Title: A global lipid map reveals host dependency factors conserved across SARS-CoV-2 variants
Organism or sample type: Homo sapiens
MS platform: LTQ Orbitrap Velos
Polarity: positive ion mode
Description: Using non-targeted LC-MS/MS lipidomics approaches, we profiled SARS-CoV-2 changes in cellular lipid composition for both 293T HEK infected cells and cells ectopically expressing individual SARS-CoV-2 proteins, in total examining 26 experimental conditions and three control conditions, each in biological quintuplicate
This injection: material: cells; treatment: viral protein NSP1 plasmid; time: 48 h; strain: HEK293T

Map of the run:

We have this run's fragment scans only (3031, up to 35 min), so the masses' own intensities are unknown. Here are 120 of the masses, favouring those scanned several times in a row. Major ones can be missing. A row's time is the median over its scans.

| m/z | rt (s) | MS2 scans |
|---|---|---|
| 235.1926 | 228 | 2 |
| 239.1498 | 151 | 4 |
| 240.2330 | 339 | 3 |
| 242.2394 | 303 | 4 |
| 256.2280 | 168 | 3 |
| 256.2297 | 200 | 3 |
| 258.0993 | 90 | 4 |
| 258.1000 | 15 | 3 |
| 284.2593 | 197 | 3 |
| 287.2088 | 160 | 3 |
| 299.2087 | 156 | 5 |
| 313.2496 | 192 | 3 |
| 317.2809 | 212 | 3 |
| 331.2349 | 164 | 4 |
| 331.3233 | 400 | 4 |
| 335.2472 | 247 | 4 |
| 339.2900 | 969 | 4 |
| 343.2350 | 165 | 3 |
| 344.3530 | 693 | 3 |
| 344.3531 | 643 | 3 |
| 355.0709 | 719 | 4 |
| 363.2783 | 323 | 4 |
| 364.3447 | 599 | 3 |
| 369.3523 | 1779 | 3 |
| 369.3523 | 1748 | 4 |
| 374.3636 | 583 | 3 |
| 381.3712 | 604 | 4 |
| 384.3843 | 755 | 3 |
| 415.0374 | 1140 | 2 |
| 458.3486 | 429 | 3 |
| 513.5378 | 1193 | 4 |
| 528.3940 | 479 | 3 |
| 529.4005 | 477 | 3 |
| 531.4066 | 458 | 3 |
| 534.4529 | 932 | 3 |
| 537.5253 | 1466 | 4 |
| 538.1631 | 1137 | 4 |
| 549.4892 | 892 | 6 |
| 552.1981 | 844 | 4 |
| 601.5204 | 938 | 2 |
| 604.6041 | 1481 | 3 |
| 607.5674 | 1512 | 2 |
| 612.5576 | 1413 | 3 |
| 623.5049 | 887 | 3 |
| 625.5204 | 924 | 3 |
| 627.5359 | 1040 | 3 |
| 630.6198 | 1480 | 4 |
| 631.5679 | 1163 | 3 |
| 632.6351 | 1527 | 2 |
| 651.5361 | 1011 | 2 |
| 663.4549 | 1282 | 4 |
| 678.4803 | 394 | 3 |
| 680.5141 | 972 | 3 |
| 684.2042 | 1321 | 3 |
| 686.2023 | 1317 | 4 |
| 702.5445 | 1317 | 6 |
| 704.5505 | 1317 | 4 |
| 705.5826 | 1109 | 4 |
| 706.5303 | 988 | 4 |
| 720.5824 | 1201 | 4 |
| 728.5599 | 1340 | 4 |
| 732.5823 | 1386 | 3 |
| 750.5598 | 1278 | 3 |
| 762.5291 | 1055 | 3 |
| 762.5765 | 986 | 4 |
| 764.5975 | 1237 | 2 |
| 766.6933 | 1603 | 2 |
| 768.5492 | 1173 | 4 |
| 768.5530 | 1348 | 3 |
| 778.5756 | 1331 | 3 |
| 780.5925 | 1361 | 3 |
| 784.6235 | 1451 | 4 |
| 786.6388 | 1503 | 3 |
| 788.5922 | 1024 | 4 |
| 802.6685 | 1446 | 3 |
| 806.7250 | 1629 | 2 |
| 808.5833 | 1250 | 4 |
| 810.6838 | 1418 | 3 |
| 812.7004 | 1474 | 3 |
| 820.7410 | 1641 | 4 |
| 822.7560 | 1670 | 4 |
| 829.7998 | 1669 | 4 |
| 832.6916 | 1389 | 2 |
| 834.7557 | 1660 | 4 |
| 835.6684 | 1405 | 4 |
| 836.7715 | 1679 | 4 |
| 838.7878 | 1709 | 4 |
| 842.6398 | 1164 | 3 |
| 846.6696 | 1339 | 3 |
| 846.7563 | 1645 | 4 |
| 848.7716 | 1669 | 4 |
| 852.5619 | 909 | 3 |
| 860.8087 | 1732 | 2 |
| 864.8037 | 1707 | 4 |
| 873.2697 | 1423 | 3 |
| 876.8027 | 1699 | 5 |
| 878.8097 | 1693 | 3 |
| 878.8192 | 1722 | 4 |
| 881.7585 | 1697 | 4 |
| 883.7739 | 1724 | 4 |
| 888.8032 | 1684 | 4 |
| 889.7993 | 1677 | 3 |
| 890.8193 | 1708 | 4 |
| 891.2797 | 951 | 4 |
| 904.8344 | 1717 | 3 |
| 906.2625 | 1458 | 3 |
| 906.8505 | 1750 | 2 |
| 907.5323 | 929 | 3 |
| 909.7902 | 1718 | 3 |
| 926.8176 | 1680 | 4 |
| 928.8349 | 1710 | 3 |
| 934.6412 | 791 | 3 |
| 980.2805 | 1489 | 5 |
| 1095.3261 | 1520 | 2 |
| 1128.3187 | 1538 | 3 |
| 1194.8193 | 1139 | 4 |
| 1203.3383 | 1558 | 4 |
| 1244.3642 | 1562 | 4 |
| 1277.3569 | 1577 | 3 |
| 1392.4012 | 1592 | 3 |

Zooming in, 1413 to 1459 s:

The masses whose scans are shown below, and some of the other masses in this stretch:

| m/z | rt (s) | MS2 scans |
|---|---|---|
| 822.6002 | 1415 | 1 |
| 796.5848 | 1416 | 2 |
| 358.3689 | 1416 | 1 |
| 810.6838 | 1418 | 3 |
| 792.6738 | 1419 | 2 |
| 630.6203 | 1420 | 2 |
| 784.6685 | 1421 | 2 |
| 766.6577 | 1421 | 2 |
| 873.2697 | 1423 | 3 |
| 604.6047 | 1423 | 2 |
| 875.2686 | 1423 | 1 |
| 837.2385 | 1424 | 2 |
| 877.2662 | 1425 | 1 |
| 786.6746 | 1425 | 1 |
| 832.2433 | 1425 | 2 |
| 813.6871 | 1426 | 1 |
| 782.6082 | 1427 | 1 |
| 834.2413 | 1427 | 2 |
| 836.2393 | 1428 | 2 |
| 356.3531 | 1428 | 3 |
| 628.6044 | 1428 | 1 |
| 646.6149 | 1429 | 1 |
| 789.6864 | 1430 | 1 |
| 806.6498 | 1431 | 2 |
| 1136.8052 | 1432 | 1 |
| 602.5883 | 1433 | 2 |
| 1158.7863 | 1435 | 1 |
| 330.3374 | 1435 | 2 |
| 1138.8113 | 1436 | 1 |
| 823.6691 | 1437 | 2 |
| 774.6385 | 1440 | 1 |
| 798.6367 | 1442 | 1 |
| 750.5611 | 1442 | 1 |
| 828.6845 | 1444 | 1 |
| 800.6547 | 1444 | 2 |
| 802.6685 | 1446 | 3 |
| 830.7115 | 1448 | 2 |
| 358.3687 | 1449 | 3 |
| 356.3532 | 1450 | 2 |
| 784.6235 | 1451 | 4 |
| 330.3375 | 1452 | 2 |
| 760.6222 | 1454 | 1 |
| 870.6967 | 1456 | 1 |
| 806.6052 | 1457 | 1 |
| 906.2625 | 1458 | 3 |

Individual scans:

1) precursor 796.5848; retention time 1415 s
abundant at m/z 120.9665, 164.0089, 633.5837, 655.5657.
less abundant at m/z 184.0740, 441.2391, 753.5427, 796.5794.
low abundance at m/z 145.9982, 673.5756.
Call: Ion formula probably C43H84NNaO8P+. Likely class: Glycerophospholipids.
Peak formulas, by exact mass:
  796.5794 = precursor
  753.5427 = C41H79NaO8P+ (C2H5N lost)
  655.5657 = C41H76NaO4+
  633.5837 = C41H77O4+
  441.2391 = C21H39NaO6P+
  164.0089 = C2H8NNaO4P+
  145.9982 = C2H6NNaO3P+

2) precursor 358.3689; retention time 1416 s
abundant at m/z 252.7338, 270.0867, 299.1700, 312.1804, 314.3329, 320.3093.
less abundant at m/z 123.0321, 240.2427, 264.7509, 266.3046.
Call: Ion formula probably C22H48NO2+.

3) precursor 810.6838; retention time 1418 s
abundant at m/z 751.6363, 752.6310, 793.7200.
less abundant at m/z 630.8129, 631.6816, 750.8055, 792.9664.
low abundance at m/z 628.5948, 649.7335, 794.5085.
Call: A weak lead: HexCer 42:1;O3, C48H93NO9, [M+H-H2O]+. Much of the strong signal is not assigned to this ion.

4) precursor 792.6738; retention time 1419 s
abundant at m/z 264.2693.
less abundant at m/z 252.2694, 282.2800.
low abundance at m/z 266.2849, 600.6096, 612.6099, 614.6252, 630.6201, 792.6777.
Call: Probably HexCer 42:2;O2, C48H91NO8, as [M+H-H2O]+.
Peak formulas, by exact mass:
  792.6777 = precursor
  614.6252 = C42H80NO+
  282.2800 = C18H36NO+
  264.2693 = C18H34N+
  252.2694 = C17H34N+

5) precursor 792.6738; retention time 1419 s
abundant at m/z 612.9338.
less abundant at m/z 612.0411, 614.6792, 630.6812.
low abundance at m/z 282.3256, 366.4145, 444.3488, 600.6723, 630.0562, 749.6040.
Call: The ion is C48H90NO7+. This scan alone may not settle the call. Much of the strong signal is not assigned to this ion.

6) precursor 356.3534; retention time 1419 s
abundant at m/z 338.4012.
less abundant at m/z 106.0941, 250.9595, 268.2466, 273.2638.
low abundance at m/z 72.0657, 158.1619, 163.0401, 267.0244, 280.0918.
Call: Ion formula probably C22H46NO2+. Much of the strong signal is not assigned to this ion.

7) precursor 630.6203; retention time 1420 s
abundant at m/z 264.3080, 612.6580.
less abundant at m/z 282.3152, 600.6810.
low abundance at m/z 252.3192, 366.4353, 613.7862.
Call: Reads as inorganic or metal-containing ion.

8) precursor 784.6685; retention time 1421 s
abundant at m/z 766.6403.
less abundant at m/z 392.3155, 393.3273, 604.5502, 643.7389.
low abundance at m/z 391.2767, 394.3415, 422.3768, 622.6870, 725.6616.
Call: Ion formula probably C46H90NO8+. This scan alone may not settle the call. Much of the strong signal is not assigned to this ion.

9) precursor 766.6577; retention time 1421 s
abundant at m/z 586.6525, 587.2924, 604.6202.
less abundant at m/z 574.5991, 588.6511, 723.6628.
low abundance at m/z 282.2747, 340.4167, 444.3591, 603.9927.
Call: The ion is C46H88NO7+. This scan alone may not settle the call.

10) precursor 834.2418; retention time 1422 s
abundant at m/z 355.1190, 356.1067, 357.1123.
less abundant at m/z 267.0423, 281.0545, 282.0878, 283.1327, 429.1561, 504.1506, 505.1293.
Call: Reads as siloxane background ion. This scan alone may not settle the call.

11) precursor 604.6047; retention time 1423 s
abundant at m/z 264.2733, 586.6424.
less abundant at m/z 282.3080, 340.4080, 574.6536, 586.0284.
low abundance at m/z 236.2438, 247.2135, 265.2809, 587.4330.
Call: Ion formula probably C40H78NO2+. Much of the strong signal is not assigned to this ion.

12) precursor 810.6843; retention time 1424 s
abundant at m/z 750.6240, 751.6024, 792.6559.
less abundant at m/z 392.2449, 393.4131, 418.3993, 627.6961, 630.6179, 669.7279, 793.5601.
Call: Ion formula probably C48H92NO8+. This scan alone may not settle the call.

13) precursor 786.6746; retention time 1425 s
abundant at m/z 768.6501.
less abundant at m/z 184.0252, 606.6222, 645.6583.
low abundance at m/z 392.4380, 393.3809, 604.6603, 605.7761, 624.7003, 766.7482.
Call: A weak lead: HexCer 40:1;O2, C46H89NO8, [M+H]+. The selected precursor is its M+2 isotope peak.

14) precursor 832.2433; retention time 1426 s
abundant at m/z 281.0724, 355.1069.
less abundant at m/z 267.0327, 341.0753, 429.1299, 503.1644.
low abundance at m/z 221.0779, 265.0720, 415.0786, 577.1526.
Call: Reads as siloxane background ion. This scan alone may not settle the call.

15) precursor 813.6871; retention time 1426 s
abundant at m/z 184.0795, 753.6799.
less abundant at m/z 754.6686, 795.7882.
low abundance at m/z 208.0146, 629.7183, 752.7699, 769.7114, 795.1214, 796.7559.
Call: Ion formula probably C47H94N2O6P+. This scan alone may not settle the call. Much of the strong signal is not assigned to this ion.

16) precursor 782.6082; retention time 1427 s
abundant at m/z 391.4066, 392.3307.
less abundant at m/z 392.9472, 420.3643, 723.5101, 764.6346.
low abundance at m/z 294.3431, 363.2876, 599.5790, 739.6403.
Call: Ion formula probably C45H85NO7P+. Likely class: Glycerophospholipids.
Peak formulas, by exact mass:
  420.3643 = C30H46N+
  392.3307 = C21H47NO3P+

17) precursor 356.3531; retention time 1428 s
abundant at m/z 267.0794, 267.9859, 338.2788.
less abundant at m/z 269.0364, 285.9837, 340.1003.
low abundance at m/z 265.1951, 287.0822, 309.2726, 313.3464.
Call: Ion formula probably C22H46NO2+. Much of the strong signal is not assigned to this ion.

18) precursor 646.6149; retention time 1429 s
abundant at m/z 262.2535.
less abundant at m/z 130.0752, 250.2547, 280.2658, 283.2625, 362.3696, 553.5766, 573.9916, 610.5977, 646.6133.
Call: Ion C42H80NO3+, likely [M+H]+ of C42H79NO3; structure open. This scan alone may not settle the call.
Peak formulas, by exact mass:
  646.6133 = precursor
  262.2535 = C18H32N+

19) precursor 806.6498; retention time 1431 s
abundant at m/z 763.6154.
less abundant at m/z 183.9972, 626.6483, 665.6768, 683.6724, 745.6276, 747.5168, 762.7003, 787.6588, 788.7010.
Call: Ion formula probably C46H89NNaO8+. Another ion of the same compound would help confirm this.

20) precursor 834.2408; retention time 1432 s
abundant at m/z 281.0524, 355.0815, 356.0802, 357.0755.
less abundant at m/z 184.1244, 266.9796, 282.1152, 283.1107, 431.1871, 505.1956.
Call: Reads as siloxane background ion. This scan alone may not settle the call.

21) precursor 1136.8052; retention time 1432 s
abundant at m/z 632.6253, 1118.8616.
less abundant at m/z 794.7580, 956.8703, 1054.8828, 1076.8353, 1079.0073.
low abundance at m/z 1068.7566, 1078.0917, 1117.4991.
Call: Ion formula probably C60H114NO18+. Much of the strong signal is not assigned to this ion.

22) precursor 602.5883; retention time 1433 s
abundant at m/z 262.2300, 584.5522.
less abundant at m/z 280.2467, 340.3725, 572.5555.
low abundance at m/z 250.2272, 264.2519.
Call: A weak lead: Cer 40:2;O2, C40H77NO3, [M+H-H2O]+. This scan alone may not settle the call.
Peak formulas, by exact mass:
  584.5522 = C40H72O2+•
  572.5555 = C39H72O2+•
  262.2300 = C18H30O+•

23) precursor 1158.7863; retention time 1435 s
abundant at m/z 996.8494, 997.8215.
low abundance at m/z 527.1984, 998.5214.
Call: Ion formula probably C60H113NNaO18+. Another ion of the same compound would help confirm this.

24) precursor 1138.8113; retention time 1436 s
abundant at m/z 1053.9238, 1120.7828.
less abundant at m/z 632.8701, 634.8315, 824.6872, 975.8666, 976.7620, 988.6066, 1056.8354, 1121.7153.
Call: Ion formula probably C60H114NO18+. The selected precursor is its M+2 isotope peak.

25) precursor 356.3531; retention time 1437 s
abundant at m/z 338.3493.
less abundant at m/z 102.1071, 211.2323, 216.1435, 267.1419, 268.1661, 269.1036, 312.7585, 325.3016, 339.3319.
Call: The ion is C22H46NO2+. Much of the strong signal is not assigned to this ion.

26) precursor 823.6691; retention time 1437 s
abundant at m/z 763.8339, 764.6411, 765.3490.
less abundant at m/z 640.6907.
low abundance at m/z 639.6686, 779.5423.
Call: The ion is C46H93N2NaO6P+. This scan alone may not settle the call. Much of the strong signal is not assigned to this ion.

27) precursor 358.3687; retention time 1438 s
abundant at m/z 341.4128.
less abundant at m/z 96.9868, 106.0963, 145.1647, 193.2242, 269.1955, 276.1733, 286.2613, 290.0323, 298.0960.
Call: Ion formula probably C22H48NO2+. Much of the strong signal is not assigned to this ion.

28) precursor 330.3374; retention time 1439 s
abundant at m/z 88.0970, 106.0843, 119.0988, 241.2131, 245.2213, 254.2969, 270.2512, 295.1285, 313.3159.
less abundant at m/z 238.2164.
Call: Ion C20H44NO2+, likely [M+NH4]+ of C20H40O2; structure open. Much of the strong signal is not assigned to this ion.

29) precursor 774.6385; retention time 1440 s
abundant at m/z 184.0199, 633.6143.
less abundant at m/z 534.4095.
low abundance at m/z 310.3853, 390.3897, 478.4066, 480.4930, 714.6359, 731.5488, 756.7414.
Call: Ion formula probably C44H89NO7P+. Much of the strong signal is not assigned to this ion.

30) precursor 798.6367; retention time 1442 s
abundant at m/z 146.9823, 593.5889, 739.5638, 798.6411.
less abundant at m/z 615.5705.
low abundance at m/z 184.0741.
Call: Probably PC O-36:0, C44H90NO7P, as [M+Na]+.
Peak formulas, by exact mass:
  798.6411 = precursor
  739.5638 = C41H81NaO7P+ (C3H9N lost)
  593.5889 = C39H77O3+
  146.9823 = C2H5NaO4P+

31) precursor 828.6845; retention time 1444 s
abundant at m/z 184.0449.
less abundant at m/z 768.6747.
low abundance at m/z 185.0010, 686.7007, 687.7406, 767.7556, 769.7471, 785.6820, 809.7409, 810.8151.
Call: Ion formula probably C48H95NO7P+. This scan alone may not settle the call.

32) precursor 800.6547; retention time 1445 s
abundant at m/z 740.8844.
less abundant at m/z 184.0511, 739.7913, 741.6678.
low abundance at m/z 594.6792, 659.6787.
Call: The ion is C46H91NO7P+. This scan alone may not settle the call. Much of the strong signal is not assigned to this ion.

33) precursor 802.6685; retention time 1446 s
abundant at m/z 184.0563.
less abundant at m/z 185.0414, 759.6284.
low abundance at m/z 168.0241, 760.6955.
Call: Ion formula probably C46H93NO7P+. This scan alone may not settle the call.

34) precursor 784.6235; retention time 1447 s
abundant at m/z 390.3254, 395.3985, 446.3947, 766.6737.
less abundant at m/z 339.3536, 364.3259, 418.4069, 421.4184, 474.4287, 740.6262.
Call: Ion formula probably C45H87NO7P+.

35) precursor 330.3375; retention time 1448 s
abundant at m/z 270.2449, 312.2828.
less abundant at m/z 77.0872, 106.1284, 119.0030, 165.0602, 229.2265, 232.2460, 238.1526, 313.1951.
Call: Ion formula probably C20H44NO2+. Much of the strong signal is not assigned to this ion.

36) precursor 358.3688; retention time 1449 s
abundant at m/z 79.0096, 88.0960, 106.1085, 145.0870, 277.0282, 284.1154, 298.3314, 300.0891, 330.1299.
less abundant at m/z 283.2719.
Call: Ion formula probably C22H48NO2+. Much of the strong signal is not assigned to this ion.

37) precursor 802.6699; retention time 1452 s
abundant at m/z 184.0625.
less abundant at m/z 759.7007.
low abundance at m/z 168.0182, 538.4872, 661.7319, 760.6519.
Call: Ion formula probably C46H93NO7P+. This scan alone may not settle the call.

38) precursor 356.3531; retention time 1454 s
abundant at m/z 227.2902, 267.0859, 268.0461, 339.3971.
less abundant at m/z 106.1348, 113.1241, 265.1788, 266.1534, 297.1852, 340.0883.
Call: The ion is C22H46NO2+. Much of the strong signal is not assigned to this ion.

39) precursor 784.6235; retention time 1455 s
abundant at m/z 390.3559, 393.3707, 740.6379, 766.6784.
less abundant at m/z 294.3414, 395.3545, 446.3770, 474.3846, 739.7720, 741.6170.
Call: Ion formula probably C45H87NO7P+. This scan alone may not settle the call.

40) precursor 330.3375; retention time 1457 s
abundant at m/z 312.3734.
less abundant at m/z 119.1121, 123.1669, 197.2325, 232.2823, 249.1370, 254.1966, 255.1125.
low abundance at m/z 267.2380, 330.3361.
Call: Ion formula probably C20H44NO2+. Much of the strong signal is not assigned to this ion.

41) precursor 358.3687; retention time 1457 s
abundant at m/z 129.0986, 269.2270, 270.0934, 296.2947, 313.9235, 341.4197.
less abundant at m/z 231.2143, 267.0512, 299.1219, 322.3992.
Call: The ion is C22H48NO2+.

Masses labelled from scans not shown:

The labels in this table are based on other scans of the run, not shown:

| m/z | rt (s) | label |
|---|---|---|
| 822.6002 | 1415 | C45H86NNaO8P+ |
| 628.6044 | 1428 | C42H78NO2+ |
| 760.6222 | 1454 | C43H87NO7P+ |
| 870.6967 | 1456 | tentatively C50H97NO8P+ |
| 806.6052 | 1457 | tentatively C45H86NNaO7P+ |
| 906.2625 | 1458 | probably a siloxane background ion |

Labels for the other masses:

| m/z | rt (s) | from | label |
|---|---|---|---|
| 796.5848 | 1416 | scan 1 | tentatively C43H84NNaO8P+ |
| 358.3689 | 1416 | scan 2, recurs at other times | tentatively C22H48NO2+ (perhaps background, or a peak's tail) |
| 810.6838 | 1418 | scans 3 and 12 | tentatively HexCer 42:1;O3, C48H93NO9 [M+H-H2O]+ (the spectrum may be mixed) |
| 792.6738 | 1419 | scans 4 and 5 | likely HexCer 42:2;O2, C48H91NO8 [M+H-H2O]+ |
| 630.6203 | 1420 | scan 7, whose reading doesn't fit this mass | not assigned |
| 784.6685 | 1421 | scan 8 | tentatively C46H90NO8+ (the spectrum may be mixed) |
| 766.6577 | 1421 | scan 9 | probably C46H88NO7+ |
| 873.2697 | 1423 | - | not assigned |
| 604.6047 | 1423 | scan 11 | tentatively C40H78NO2+ (the spectrum may be mixed) |
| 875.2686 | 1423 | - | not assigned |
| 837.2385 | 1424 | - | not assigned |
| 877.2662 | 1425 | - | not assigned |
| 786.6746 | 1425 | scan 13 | perhaps an isotope peak of C46H90NO8+ |
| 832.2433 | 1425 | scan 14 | probably a siloxane background ion |
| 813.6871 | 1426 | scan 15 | tentatively C47H94N2O6P+ (the spectrum may be mixed) |
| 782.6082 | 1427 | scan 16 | tentatively C45H85NO7P+ |
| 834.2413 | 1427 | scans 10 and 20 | probably a siloxane background ion |
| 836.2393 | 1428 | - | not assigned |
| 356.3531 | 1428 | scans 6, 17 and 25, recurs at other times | tentatively C22H46NO2+ (the spectrum may be mixed) (perhaps background, or a peak's tail) |
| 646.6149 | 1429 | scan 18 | probably C42H79NO3 [M+H]+ |
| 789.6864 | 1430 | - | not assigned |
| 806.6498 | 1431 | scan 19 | tentatively C46H89NNaO8+ |
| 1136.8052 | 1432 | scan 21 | tentatively C60H114NO18+ (the spectrum may be mixed) |
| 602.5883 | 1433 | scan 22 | tentatively Cer 40:2;O2, C40H77NO3 [M+H-H2O]+ |
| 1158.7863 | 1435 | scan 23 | tentatively C60H113NNaO18+ |
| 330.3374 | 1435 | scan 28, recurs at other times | probably C20H40O2 [M+NH4]+ (the spectrum may be mixed) (perhaps background, or a peak's tail) |
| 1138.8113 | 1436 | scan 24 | perhaps an isotope peak of C60H114NO18+ |
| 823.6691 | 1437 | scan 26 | probably C46H93N2NaO6P+ (the spectrum may be mixed) |
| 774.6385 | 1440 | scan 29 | tentatively C44H89NO7P+ (the spectrum may be mixed) |
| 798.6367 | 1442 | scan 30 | likely PC O-36:0, C44H90NO7P [M+Na]+ |
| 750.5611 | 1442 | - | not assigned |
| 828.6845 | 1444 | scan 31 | tentatively C48H95NO7P+ |
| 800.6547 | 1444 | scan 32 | probably C46H91NO7P+ (the spectrum may be mixed) |
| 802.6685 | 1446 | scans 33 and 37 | tentatively C46H93NO7P+ |
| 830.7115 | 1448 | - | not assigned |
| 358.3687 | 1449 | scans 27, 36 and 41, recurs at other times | tentatively C22H48NO2+ (the spectrum may be mixed) (perhaps background, or a peak's tail) |
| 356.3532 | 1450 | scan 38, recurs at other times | probably C22H46NO2+ (the spectrum may be mixed) (perhaps background, or a peak's tail) |
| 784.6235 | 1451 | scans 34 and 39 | tentatively C45H87NO7P+ |
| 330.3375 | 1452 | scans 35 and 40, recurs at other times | tentatively C20H44NO2+ (the spectrum may be mixed) (perhaps background, or a peak's tail) |